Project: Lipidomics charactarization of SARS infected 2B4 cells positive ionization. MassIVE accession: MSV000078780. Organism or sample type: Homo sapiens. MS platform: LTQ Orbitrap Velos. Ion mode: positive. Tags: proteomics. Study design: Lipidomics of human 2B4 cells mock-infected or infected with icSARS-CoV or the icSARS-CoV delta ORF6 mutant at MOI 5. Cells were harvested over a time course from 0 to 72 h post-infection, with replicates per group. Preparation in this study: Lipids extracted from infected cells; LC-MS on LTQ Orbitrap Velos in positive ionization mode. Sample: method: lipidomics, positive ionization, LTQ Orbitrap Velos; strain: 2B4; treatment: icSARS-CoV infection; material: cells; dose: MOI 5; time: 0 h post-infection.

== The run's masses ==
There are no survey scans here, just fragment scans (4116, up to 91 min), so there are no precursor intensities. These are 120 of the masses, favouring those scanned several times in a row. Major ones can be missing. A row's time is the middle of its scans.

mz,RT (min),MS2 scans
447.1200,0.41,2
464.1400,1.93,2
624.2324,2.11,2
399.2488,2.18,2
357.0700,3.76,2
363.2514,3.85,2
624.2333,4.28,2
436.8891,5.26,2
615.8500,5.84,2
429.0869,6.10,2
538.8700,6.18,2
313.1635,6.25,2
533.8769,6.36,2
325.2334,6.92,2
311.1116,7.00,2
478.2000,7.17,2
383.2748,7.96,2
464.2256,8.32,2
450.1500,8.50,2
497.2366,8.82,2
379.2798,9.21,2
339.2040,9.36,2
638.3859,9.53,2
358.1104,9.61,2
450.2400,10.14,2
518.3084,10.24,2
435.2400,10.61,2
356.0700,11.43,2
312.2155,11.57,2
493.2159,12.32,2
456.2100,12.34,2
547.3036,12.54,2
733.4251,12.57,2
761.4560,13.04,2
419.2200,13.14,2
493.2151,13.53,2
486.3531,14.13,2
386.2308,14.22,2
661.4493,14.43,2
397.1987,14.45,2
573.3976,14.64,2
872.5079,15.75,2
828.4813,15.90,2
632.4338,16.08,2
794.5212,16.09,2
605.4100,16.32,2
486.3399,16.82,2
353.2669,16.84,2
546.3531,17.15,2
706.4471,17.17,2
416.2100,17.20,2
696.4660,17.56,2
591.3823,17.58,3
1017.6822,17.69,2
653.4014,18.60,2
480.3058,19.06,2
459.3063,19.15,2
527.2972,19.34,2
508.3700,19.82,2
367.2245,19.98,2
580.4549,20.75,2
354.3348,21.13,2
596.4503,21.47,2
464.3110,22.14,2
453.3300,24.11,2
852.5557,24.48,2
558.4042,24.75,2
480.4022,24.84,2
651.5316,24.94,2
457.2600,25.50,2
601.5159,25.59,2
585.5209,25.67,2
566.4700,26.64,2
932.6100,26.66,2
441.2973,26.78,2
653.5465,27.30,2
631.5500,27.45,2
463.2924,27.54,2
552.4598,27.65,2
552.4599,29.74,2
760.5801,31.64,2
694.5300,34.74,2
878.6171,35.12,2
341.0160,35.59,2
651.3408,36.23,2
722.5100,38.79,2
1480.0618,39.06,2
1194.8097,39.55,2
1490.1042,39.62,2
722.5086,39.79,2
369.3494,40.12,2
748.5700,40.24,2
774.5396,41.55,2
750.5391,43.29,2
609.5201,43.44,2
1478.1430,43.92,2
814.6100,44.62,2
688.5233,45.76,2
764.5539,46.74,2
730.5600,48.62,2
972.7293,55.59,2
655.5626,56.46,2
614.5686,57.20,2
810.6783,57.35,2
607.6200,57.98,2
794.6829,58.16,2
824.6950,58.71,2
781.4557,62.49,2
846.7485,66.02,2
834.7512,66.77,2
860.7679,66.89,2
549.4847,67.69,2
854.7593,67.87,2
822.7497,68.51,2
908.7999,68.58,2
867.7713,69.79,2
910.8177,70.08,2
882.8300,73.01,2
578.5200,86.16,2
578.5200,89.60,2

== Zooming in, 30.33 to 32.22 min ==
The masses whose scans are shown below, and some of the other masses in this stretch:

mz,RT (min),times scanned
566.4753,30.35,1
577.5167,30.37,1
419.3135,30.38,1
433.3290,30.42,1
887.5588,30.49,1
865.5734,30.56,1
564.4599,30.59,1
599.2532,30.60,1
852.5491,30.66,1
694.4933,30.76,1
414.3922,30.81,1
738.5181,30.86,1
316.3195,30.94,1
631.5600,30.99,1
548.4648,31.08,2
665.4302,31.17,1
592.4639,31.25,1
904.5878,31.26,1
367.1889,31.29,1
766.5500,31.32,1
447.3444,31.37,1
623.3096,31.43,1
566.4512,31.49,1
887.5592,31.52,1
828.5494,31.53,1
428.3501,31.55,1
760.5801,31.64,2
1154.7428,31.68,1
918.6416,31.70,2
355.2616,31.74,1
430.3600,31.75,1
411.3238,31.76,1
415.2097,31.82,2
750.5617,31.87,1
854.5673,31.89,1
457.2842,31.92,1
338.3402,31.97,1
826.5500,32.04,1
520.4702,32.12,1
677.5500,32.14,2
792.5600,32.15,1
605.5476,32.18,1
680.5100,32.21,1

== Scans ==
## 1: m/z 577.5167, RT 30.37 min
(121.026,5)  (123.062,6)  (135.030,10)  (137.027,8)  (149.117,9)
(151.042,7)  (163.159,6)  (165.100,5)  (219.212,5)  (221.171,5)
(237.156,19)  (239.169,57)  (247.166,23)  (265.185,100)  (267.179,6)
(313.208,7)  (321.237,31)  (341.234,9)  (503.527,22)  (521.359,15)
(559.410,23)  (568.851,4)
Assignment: Ion formula C37H69O4+; adduct and structure open. This scan alone may not settle the call.

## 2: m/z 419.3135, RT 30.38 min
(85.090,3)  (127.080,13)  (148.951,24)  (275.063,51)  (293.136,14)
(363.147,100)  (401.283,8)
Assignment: Best ion formula, uncertain: C26H43O4+. This scan alone may not settle the call. Much of the strong signal is not assigned to this ion.

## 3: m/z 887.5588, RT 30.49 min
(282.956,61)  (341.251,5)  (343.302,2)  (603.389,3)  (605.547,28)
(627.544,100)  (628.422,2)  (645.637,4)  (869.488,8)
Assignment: Likely the lipid PI 38:4 (C47H83O13P, [M+H]+). This scan alone may not settle the call. Estimated probability 0.74.
Peak formulas, by exact mass:
  605.547 C39H73O4+
  627.544 C38H76O4P+

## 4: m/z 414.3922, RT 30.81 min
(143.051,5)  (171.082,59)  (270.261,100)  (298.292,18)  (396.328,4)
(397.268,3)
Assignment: Best ion formula, uncertain: C25H52NO3+. This scan alone may not settle the call. Much of the strong signal is not assigned to this ion.

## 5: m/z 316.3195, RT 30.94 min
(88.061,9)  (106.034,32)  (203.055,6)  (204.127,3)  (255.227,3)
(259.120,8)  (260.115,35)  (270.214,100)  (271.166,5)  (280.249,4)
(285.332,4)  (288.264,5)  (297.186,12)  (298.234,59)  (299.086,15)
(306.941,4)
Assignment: Best ion formula, uncertain: C19H42NO2+. This scan alone may not settle the call.

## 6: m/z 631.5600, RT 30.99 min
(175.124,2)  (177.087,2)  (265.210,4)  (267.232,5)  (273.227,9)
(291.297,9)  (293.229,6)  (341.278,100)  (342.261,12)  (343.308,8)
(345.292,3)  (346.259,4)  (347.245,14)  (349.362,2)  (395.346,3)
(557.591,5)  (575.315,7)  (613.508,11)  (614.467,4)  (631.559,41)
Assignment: Best ion formula, uncertain: C41H75O4+. This scan alone may not settle the call. Much of the strong signal is not assigned to this ion.

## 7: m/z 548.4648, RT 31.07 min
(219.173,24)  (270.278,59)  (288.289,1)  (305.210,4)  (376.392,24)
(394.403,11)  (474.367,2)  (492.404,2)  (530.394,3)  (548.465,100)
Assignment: Best ion formula, uncertain: C34H62NO4+. This scan alone may not settle the call. Estimated probability 0.77.
Peak formulas, by exact mass:
  219.173 C15H23O+
  270.278 C17H36NO+
  305.210 C19H29O3+
  376.392 C26H50N+
  394.403 C26H52NO+
  548.465 precursor

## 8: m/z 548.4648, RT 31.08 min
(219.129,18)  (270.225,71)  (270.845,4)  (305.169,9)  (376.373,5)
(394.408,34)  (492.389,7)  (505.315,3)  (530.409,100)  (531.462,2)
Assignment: Best ion formula, uncertain: C34H62NO4+. This scan alone may not settle the call. Much of the strong signal is not assigned to this ion.

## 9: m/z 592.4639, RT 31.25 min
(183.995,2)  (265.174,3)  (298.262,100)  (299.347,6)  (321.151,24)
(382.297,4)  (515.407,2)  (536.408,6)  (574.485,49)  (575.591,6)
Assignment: Best ion formula, uncertain: C32H67NO6P+. This scan alone may not settle the call.

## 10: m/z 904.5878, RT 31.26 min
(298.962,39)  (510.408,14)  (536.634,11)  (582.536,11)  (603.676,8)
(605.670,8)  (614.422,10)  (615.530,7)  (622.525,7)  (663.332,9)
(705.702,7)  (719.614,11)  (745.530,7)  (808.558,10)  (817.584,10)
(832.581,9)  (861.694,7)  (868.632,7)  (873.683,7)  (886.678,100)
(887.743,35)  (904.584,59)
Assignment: Best ion formula, uncertain: C47H87NO13P+.

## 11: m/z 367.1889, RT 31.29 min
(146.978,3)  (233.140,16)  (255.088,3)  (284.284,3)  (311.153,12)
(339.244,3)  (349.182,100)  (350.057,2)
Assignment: Ion formula C23H27O4+; adduct and structure open. This scan alone may not settle the call.

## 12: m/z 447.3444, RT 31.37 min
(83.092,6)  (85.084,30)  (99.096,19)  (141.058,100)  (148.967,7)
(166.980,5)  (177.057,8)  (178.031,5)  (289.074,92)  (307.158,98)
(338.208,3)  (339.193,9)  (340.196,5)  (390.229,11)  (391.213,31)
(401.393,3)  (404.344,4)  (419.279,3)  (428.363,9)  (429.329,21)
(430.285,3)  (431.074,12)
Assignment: Best ion formula, uncertain: C28H47O4+. This scan alone may not settle the call. Much of the strong signal is not assigned to this ion.

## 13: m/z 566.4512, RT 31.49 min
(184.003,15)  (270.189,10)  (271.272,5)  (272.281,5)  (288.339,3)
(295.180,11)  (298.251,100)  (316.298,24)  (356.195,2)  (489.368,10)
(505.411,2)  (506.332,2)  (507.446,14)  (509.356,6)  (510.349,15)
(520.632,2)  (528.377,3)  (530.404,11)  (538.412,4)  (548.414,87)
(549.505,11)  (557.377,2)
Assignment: Ion formula C30H65NO6P+; adduct and structure open. This scan alone may not settle the call.

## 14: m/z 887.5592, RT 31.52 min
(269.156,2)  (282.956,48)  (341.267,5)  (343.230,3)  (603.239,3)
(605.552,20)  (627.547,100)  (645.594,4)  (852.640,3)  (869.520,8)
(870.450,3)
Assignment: A weak lead: PI 38:4, C47H83O13P, [M+H]+. This scan alone may not settle the call. Estimated probability 0.68.
Peak formulas, by exact mass:
  341.267 C20H37O4+

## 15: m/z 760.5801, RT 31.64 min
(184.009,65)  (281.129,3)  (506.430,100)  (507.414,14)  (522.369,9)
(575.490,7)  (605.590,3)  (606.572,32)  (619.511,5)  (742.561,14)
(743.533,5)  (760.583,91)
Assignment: Best ion formula, uncertain: C42H83NO8P+. Estimated probability 0.90. Class: Glycerophospholipids.
Peak formulas, by exact mass:
  506.430 C28H61NO4P+
  507.414 C28H60O5P+
  760.583 precursor

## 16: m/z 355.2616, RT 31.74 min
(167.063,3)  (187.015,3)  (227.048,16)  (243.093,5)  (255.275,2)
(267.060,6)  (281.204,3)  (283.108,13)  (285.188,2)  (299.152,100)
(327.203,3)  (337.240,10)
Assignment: Best ion formula, uncertain: C24H35O2+. This scan alone may not settle the call. Much of the strong signal is not assigned to this ion.

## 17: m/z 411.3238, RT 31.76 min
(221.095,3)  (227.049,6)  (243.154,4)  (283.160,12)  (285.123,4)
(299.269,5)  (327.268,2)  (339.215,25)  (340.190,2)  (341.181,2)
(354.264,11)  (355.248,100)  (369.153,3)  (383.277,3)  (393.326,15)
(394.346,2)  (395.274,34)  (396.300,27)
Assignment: Best ion formula, uncertain: C28H43O2+. This scan alone may not settle the call. Much of the strong signal is not assigned to this ion.

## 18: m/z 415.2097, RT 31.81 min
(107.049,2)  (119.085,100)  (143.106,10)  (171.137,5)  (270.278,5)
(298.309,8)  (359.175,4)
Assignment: Best ion formula, uncertain: C24H31O6+. This scan alone may not settle the call. Estimated probability 0.73.
Structure candidates for C24H30O6 [M+H]+, most likely first:
  CCc1ccc(C2OC3COC(c4ccc(CC)cc4)OC3C(C(O)CO)O2)cc1, p=8%
  Dimethyldibenzylidene sorbitol, Cc1ccc(C2OC3COC(c4ccc(C)c(C)c4)OC3C(C(O)CO)O2)cc1C, p=6%
  none of these, p=86%
Peak formulas, by exact mass:
  119.085 C9H11+
  143.106 C8H15O2+
  171.137 C10H19O2+

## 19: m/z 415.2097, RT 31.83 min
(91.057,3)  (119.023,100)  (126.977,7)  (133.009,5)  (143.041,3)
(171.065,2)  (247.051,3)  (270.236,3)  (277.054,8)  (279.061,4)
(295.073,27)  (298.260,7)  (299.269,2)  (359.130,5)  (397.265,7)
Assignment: Best ion formula, uncertain: C24H31O6+. This scan alone may not settle the call. Much of the strong signal is not assigned to this ion.

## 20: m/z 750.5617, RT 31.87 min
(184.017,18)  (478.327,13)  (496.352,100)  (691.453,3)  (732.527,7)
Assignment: A weak lead: PC 32:0;O, C40H80NO9P, [M+H]+. This scan alone may not settle the call. Estimated probability 0.66.
Peak formulas, by exact mass:
  478.327 C24H49NO6P+

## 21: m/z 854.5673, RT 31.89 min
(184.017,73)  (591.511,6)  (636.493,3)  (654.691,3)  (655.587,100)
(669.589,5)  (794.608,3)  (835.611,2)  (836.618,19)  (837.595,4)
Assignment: Best ion formula, uncertain: C50H81NO8P+. This scan alone may not settle the call.

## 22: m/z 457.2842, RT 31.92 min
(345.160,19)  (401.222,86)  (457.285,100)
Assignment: C28H42O3P+; most likely C28H41O3P as [M+H]+. No structure assigned. Estimated probability 0.71.
Structure candidates for C28H41O3P [M+H]+, most likely first:
  CC(C)(C)c1cc(C(C)(C)C)c2op(O)oc3c(C(C)(C)C)cc(C(C)(C)C)cc3c2c1, p=27%
  none of these, p=73%
Peak formulas, by exact mass:
  345.160 C20H26O3P+
  401.222 C24H34O3P+
  457.285 precursor

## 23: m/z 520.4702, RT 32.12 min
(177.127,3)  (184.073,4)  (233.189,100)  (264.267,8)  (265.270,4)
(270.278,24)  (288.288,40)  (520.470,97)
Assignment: Formula only (level 4): C33H61NO3, [M+H]+.
Peak formulas, by exact mass:
  233.189 C16H25O+
  264.267 C18H34N+
  270.278 C17H36NO+
  288.288 C17H38NO2+
  520.470 precursor

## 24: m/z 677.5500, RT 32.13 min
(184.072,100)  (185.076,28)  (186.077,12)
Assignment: Likely inorganic or metal-containing ion. This scan alone may not settle the call. Estimated probability 0.75.

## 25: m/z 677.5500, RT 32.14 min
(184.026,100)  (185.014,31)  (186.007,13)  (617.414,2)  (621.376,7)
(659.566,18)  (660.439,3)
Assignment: Likely inorganic or metal-containing ion. This scan alone may not settle the call. Estimated probability 0.70.

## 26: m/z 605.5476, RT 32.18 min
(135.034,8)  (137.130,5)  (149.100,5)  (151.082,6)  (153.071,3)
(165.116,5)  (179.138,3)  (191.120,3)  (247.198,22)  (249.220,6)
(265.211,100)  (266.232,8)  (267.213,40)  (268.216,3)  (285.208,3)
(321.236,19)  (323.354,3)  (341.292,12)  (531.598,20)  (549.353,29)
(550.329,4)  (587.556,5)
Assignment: Ion formula C39H73O4+; adduct and structure open. This scan alone may not settle the call.

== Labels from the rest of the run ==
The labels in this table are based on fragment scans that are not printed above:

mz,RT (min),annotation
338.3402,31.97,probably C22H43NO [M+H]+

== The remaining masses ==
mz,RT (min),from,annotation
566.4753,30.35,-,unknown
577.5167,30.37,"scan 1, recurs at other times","probably C37H69O4+ (perhaps background, or a peak's tail)"
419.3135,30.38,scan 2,tentatively C26H43O4+ (the spectrum may be mixed)
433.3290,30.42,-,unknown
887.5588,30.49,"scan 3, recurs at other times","likely PI 38:4, C47H83O13P [M+H]+ (perhaps background, or a peak's tail)"
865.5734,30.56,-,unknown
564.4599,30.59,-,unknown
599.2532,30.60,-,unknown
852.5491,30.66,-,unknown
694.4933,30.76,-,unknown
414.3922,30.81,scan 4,tentatively C25H52NO3+ (the spectrum may be mixed)
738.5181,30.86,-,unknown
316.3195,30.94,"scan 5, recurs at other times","tentatively C19H42NO2+ (perhaps background, or a peak's tail)"
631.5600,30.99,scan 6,tentatively C41H75O4+ (the spectrum may be mixed)
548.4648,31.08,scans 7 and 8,tentatively C34H62NO4+
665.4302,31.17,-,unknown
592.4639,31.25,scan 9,tentatively C32H67NO6P+
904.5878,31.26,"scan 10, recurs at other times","tentatively C47H87NO13P+ (perhaps background, or a peak's tail)"
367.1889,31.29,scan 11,probably C23H27O4+
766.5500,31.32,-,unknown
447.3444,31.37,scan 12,tentatively C28H47O4+ (the spectrum may be mixed)
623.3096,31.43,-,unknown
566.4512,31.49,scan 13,probably C30H65NO6P+
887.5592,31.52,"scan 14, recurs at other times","tentatively PI 38:4, C47H83O13P [M+H]+ (perhaps background, or a peak's tail)"
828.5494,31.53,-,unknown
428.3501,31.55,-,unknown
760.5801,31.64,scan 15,tentatively C42H83NO8P+
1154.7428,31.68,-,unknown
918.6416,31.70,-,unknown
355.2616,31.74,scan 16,tentatively C24H35O2+ (the spectrum may be mixed)
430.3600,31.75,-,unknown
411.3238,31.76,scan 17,tentatively C28H43O2+ (the spectrum may be mixed)
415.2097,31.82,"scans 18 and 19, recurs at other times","tentatively C24H31O6+ (perhaps background, or a peak's tail)"
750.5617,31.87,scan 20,"tentatively PC 32:0;O, C40H80NO9P [M+H]+"
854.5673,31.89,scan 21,tentatively C50H81NO8P+
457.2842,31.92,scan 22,probably C28H41O3P [M+H]+
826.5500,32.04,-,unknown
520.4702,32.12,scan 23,probably C33H61NO3 [M+H]+
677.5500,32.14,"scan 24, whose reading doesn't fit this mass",unknown
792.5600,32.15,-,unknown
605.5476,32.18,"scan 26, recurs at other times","probably C39H73O4+ (perhaps background, or a peak's tail)"
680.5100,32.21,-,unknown